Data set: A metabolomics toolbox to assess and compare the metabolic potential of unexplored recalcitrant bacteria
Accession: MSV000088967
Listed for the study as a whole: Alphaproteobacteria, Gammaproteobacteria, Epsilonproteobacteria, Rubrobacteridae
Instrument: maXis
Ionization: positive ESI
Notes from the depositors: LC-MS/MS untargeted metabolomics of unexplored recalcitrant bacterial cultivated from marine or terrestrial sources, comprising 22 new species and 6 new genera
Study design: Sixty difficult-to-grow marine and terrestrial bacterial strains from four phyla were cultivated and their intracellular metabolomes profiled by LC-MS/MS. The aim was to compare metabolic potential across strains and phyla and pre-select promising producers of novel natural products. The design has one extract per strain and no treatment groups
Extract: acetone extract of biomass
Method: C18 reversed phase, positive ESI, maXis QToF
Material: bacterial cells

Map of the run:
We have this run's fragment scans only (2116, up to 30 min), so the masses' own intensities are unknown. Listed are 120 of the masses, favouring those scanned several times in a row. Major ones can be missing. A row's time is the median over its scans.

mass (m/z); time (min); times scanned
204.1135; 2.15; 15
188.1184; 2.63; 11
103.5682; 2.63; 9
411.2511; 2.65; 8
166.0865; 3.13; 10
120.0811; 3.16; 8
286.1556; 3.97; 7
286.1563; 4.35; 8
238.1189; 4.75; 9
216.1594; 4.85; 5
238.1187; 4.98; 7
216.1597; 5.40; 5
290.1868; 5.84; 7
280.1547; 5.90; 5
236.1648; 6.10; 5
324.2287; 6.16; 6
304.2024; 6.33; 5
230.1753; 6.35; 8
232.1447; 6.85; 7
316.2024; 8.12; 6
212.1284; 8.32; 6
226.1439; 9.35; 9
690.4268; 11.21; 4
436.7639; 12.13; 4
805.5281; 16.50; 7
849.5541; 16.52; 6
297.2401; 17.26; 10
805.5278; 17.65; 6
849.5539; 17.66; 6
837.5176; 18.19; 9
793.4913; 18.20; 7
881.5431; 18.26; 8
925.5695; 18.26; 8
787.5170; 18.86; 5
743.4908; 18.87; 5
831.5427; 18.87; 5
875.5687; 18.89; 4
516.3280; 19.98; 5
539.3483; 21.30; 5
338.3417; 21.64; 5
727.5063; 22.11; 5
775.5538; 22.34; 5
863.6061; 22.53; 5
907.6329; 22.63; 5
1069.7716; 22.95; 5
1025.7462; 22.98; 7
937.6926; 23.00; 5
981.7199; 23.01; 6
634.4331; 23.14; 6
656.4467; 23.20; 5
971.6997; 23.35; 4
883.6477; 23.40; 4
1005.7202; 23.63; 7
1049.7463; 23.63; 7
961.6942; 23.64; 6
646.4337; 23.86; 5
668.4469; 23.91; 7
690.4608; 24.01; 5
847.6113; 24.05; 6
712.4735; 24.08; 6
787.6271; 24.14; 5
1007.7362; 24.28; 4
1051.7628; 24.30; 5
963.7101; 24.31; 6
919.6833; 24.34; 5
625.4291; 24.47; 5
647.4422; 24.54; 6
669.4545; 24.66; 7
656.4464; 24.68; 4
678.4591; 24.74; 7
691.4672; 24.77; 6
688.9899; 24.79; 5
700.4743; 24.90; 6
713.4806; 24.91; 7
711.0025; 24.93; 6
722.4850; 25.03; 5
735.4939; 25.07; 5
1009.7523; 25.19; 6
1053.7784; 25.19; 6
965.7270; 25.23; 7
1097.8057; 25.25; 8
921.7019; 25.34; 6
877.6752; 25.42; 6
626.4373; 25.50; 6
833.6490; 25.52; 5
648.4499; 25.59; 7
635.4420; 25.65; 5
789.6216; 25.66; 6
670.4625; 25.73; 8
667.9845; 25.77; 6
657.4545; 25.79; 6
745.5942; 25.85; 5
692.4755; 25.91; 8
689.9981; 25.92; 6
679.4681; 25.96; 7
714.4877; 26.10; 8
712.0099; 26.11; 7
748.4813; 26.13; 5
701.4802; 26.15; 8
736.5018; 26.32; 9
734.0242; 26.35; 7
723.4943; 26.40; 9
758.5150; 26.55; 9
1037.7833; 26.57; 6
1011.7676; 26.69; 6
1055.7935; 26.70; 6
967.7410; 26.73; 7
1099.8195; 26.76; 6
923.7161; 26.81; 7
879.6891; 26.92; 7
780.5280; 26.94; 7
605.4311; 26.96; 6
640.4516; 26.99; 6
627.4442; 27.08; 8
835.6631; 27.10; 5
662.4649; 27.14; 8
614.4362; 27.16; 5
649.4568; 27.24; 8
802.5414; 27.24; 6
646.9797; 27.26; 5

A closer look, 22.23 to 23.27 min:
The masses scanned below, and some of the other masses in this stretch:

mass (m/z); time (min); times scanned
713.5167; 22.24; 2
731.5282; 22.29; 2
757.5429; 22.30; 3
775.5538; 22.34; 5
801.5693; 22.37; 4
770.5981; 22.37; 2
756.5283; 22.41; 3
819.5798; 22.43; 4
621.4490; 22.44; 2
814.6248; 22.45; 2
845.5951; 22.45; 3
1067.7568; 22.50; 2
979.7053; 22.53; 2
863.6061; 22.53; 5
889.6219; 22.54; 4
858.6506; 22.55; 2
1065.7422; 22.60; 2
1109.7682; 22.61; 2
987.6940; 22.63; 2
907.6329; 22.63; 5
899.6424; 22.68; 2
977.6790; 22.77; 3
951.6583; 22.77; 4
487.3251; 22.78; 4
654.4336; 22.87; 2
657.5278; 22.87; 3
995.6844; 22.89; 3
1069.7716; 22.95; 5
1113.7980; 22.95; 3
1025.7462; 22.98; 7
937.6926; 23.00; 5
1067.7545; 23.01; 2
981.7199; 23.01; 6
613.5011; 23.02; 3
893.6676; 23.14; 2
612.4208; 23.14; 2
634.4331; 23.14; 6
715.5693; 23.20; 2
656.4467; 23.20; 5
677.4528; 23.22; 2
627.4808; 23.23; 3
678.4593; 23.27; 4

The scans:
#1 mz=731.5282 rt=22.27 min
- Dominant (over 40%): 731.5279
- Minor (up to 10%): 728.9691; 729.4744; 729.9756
Tentative composition C38H76NaO11+. Another ion of the same compound would help confirm this.

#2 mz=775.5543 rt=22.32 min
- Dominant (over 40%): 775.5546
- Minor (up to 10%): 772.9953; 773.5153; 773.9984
Tentative composition C40H80NaO12+. Another ion of the same compound would help confirm this.

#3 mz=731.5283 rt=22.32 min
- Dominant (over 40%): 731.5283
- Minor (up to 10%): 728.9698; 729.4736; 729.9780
Tentative composition C38H76NaO11+. Another ion of the same compound would help confirm this.

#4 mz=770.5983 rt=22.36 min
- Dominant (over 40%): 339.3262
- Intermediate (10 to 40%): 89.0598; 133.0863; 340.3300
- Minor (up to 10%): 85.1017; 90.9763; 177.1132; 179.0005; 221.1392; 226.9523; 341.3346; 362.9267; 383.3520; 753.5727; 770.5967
Ion C40H84NO12+, likely [M+NH4]+ of C40H80O12; structure open.
Peak formulas, by exact mass:
  89.0598 = C4H9O2+
  133.0863 = C6H13O3+
  177.1132 = C8H17O4+
  339.3262 = C22H43O2+
  770.5967 = C40H84NO12+ precursor
Chance of each structure for C40H80O12 [M+NH4]+:
  CCCCCCCCCCCCCCCCCCCC(=O)OCCOCCOCCOCCOCCOCCOCCOCCOCCOCCO (in silico) 0.14
  CCCCCCCCC=CCCCCCCCCOCCOCCOCCOCCOCCOCCOCCOCCOCCOCCOCCO (in silico) 0.03
  other 0.83

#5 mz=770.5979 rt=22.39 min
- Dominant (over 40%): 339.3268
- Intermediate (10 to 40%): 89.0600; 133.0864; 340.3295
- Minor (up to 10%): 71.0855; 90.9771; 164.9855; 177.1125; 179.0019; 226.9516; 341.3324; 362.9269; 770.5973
Ion C40H84NO12+, likely [M+NH4]+ of C40H80O12; structure open.
Peak formulas, by exact mass:
  89.0600 = C4H9O2+
  133.0864 = C6H13O3+
  177.1125 = C8H17O4+
  339.3268 = C22H43O2+
  770.5973 = C40H84NO12+ precursor
Chance of each structure for C40H80O12 [M+NH4]+:
  CCCCCCCCCCCCCCCCCCCC(=O)OCCOCCOCCOCCOCCOCCOCCOCCOCCOCCO (in silico) 0.14
  CCCCCCCCC=CCCCCCCCCOCCOCCOCCOCCOCCOCCOCCOCCOCCOCCOCCO (in silico) 0.03
  other 0.83

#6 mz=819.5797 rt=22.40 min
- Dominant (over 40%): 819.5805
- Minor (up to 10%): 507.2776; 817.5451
Tentative composition C42H84NaO13+. Another ion of the same compound would help confirm this.

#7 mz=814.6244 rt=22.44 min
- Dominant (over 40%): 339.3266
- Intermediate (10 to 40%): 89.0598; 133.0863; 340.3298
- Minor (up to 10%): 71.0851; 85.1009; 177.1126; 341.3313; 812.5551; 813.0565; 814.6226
Ion C42H88NO13+, likely [M+NH4]+ of C42H84O13; structure open.
Peak formulas, by exact mass:
  89.0598 = C4H9O2+
  133.0863 = C6H13O3+
  177.1126 = C8H17O4+
  339.3266 = C22H43O2+
  814.6226 = C42H88NO13+ precursor
Chance of each structure for C42H84O13 [M+NH4]+:
  CCCCCCCCCCCCCCCCCCCC(=O)OCCOCCOCCOCCOCCOCCOCCOCCOCCOCCOCCO (in silico) 0.19
  other 0.81

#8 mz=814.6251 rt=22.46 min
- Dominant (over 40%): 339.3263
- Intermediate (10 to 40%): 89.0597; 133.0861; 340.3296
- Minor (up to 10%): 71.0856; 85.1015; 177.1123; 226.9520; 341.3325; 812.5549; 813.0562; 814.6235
Ion C42H88NO13+, likely [M+NH4]+ of C42H84O13; structure open.
Peak formulas, by exact mass:
  89.0597 = C4H9O2+
  133.0861 = C6H13O3+
  177.1123 = C8H17O4+
  339.3263 = C22H43O2+
  814.6235 = C42H88NO13+ precursor
Chance of each structure for C42H84O13 [M+NH4]+:
  CCCCCCCCCCCCCCCCCCCC(=O)OCCOCCOCCOCCOCCOCCOCCOCCOCCOCCOCCO (in silico) 0.19
  other 0.81

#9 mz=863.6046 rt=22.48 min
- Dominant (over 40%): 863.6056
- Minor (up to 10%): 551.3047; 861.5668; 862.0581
Tentative composition C44H88NaO14+. Another ion of the same compound would help confirm this.

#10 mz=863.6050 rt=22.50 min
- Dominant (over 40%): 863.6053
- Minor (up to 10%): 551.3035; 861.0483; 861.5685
Tentative composition C44H88NaO14+. Another ion of the same compound would help confirm this.

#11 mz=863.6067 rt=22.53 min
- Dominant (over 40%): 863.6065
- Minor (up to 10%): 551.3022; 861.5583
Ion C44H88NaO14+, likely [M+Na]+ of C44H88O14; structure open. Another ion of the same compound would help confirm this.
Peak formulas, by exact mass:
  551.3022 = C24H48NaO12+
  863.6065 = C44H88NaO14+ precursor

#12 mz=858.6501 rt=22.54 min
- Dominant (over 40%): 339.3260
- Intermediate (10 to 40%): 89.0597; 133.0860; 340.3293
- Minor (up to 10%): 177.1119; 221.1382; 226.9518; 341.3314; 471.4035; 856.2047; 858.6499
Elutes with scan 11, and together they fit one molecule, C44H88O14, as [M+Na]+ there and [M+NH4]+ here. So this ion is probably C44H92NO14+.
Peak formulas, by exact mass:
  89.0597 = C4H9O2+
  133.0860 = C6H13O3+
  177.1119 = C8H17O4+
  339.3260 = C22H43O2+
  858.6499 = C44H92NO14+ precursor
Chance of each structure for C44H88O14 [M+NH4]+:
  CCCCCCCCCCCCCCCCCCCC(=O)OCCOCCOCCOCCOCCOCCOCCOCCOCCOCCOCCOCCO (in silico) 0.18
  CCCCCCCCC=CCCCCCCCCOCCOCCOCCOCCOCCOCCOCCOCCOCCOCCOCCOCCOCCO (in silico) 0.03
  other 0.79

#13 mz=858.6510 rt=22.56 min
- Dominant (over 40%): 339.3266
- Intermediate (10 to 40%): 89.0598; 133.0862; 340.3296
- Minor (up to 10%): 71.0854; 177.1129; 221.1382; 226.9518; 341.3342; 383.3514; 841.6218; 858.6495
Comes out with scan 11, and together they fit one molecule, C44H88O14, as [M+Na]+ there and [M+NH4]+ here. The ion is then C44H92NO14+.
Peak formulas, by exact mass:
  71.0854 = C5H11+
  89.0598 = C4H9O2+
  133.0862 = C6H13O3+
  177.1129 = C8H17O4+
  339.3266 = C22H43O2+
  858.6495 = C44H92NO14+ precursor
Chance of each structure for C44H88O14 [M+NH4]+:
  CCCCCCCCCCCCCCCCCCCC(=O)OCCOCCOCCOCCOCCOCCOCCOCCOCCOCCOCCOCCO (in silico) 0.18
  CCCCCCCCC=CCCCCCCCCOCCOCCOCCOCCOCCOCCOCCOCCOCCOCCOCCOCCOCCO (in silico) 0.03
  other 0.79

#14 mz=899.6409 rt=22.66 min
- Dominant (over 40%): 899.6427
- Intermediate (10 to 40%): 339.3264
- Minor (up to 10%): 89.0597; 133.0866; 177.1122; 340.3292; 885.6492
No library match. Formula: undetermined. Fragments with one fitting formula: 133.0866 C6H13O3+, 89.0597 C4H9O2+.

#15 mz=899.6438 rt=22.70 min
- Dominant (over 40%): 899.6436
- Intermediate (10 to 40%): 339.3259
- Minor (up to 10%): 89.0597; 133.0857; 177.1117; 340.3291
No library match. Formula: undetermined. Fragments with one fitting formula: 133.0857 C6H13O3+, 89.0597 C4H9O2+. Commonly read as 133.0857 (polyethylene glycol unit), though other structures fit.

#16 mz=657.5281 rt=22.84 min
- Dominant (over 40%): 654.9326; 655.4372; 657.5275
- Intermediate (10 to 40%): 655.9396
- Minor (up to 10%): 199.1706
Likely inorganic or metal-containing ion.

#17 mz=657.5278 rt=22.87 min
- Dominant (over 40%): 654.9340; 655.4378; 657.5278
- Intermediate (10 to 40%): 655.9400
Likely inorganic or metal-containing ion.

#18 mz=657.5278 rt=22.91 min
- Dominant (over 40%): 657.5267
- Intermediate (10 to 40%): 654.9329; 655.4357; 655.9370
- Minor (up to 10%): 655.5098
Likely inorganic or metal-containing ion.

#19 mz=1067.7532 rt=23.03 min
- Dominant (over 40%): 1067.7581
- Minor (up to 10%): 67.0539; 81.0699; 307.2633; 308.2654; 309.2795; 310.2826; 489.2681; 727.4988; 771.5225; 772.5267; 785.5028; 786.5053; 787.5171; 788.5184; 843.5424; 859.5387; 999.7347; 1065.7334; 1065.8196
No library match. Formula: undetermined. Fragments with one fitting formula: 81.0699 C6H9+, 67.0539 C5H7+.

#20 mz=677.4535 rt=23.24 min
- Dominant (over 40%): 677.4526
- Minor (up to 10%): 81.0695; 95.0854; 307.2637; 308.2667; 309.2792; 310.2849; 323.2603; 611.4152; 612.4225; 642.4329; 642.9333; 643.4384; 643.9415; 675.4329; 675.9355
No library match. Formula: undetermined. Fragments with one fitting formula: 95.0854 C7H11+, 81.0695 C6H9+.

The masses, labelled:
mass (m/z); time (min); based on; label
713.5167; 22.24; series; likely a PEG-type polymer or detergent, in a series 44.026 Da apart in neutral mass
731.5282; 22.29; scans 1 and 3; tentatively C38H76NaO11+, in a PEG-type series, so probably a contaminant
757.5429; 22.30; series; likely a PEG-type polymer or detergent, in a series 44.026 Da apart in neutral mass
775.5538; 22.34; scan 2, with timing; probably [M+Na]+ of the molecule that gives 770.5981 (C40H80O12)
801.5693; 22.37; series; likely a PEG-type polymer or detergent, in a series 44.026 Da apart in neutral mass
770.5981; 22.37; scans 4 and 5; probably C40H80O12 [M+NH4]+
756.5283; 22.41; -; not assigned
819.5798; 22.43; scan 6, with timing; probably [M+Na]+ of the molecule that gives 814.6248 (C42H84O13)
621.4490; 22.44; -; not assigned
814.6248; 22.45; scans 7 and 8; probably C42H84O13 [M+NH4]+
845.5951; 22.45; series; likely a PEG-type polymer or detergent, in a series 44.026 Da apart in neutral mass
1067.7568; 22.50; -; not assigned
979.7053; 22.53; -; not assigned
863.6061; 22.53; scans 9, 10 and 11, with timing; probably [M+Na]+ of the molecule that gives 858.6506 (C44H88O14)
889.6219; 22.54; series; likely a PEG-type polymer or detergent, in a series 44.026 Da apart in neutral mass
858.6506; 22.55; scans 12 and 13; probably C44H88O14 [M+NH4]+
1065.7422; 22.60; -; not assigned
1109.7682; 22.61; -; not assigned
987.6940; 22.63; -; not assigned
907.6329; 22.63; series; likely a PEG-type polymer or detergent, in a series 44.026 Da apart in neutral mass
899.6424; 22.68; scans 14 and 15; not assigned
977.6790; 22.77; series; likely a PEG-type polymer or detergent, in a series 44.026 Da apart in neutral mass
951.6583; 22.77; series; likely a PEG-type polymer or detergent, in a series 44.026 Da apart in neutral mass
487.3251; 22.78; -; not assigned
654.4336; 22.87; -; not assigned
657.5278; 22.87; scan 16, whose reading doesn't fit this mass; not assigned
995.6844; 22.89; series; likely a PEG-type polymer or detergent, in a series 44.026 Da apart in neutral mass
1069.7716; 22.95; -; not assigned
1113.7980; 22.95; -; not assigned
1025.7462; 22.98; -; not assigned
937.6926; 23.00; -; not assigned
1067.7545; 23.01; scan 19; not assigned
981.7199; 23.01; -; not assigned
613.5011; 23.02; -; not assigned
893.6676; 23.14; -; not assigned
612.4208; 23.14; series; likely a PEG-type polymer or detergent, in a series 44.026 Da apart in neutral mass
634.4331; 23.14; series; likely a PEG-type polymer or detergent, in a series 44.026 Da apart in neutral mass
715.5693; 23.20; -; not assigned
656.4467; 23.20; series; likely a PEG-type polymer or detergent, in a series 44.026 Da apart in neutral mass
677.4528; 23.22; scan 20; not assigned
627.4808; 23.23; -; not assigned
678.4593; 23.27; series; likely a PEG-type polymer or detergent, in a series 44.026 Da apart in neutral mass

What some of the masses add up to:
- At 22.37 min, 2 masses probably come from one molecule, C40H80O12: 770.5981 [M+NH4]+ and 775.5538 [M+Na]+.
- At 22.45 min, 2 masses probably come from one molecule, C42H84O13: 814.6248 [M+NH4]+ and 819.5798 [M+Na]+.
- At 22.55 min, 2 masses probably come from one molecule, C44H88O14: 858.6506 [M+NH4]+ and 863.6061 [M+Na]+.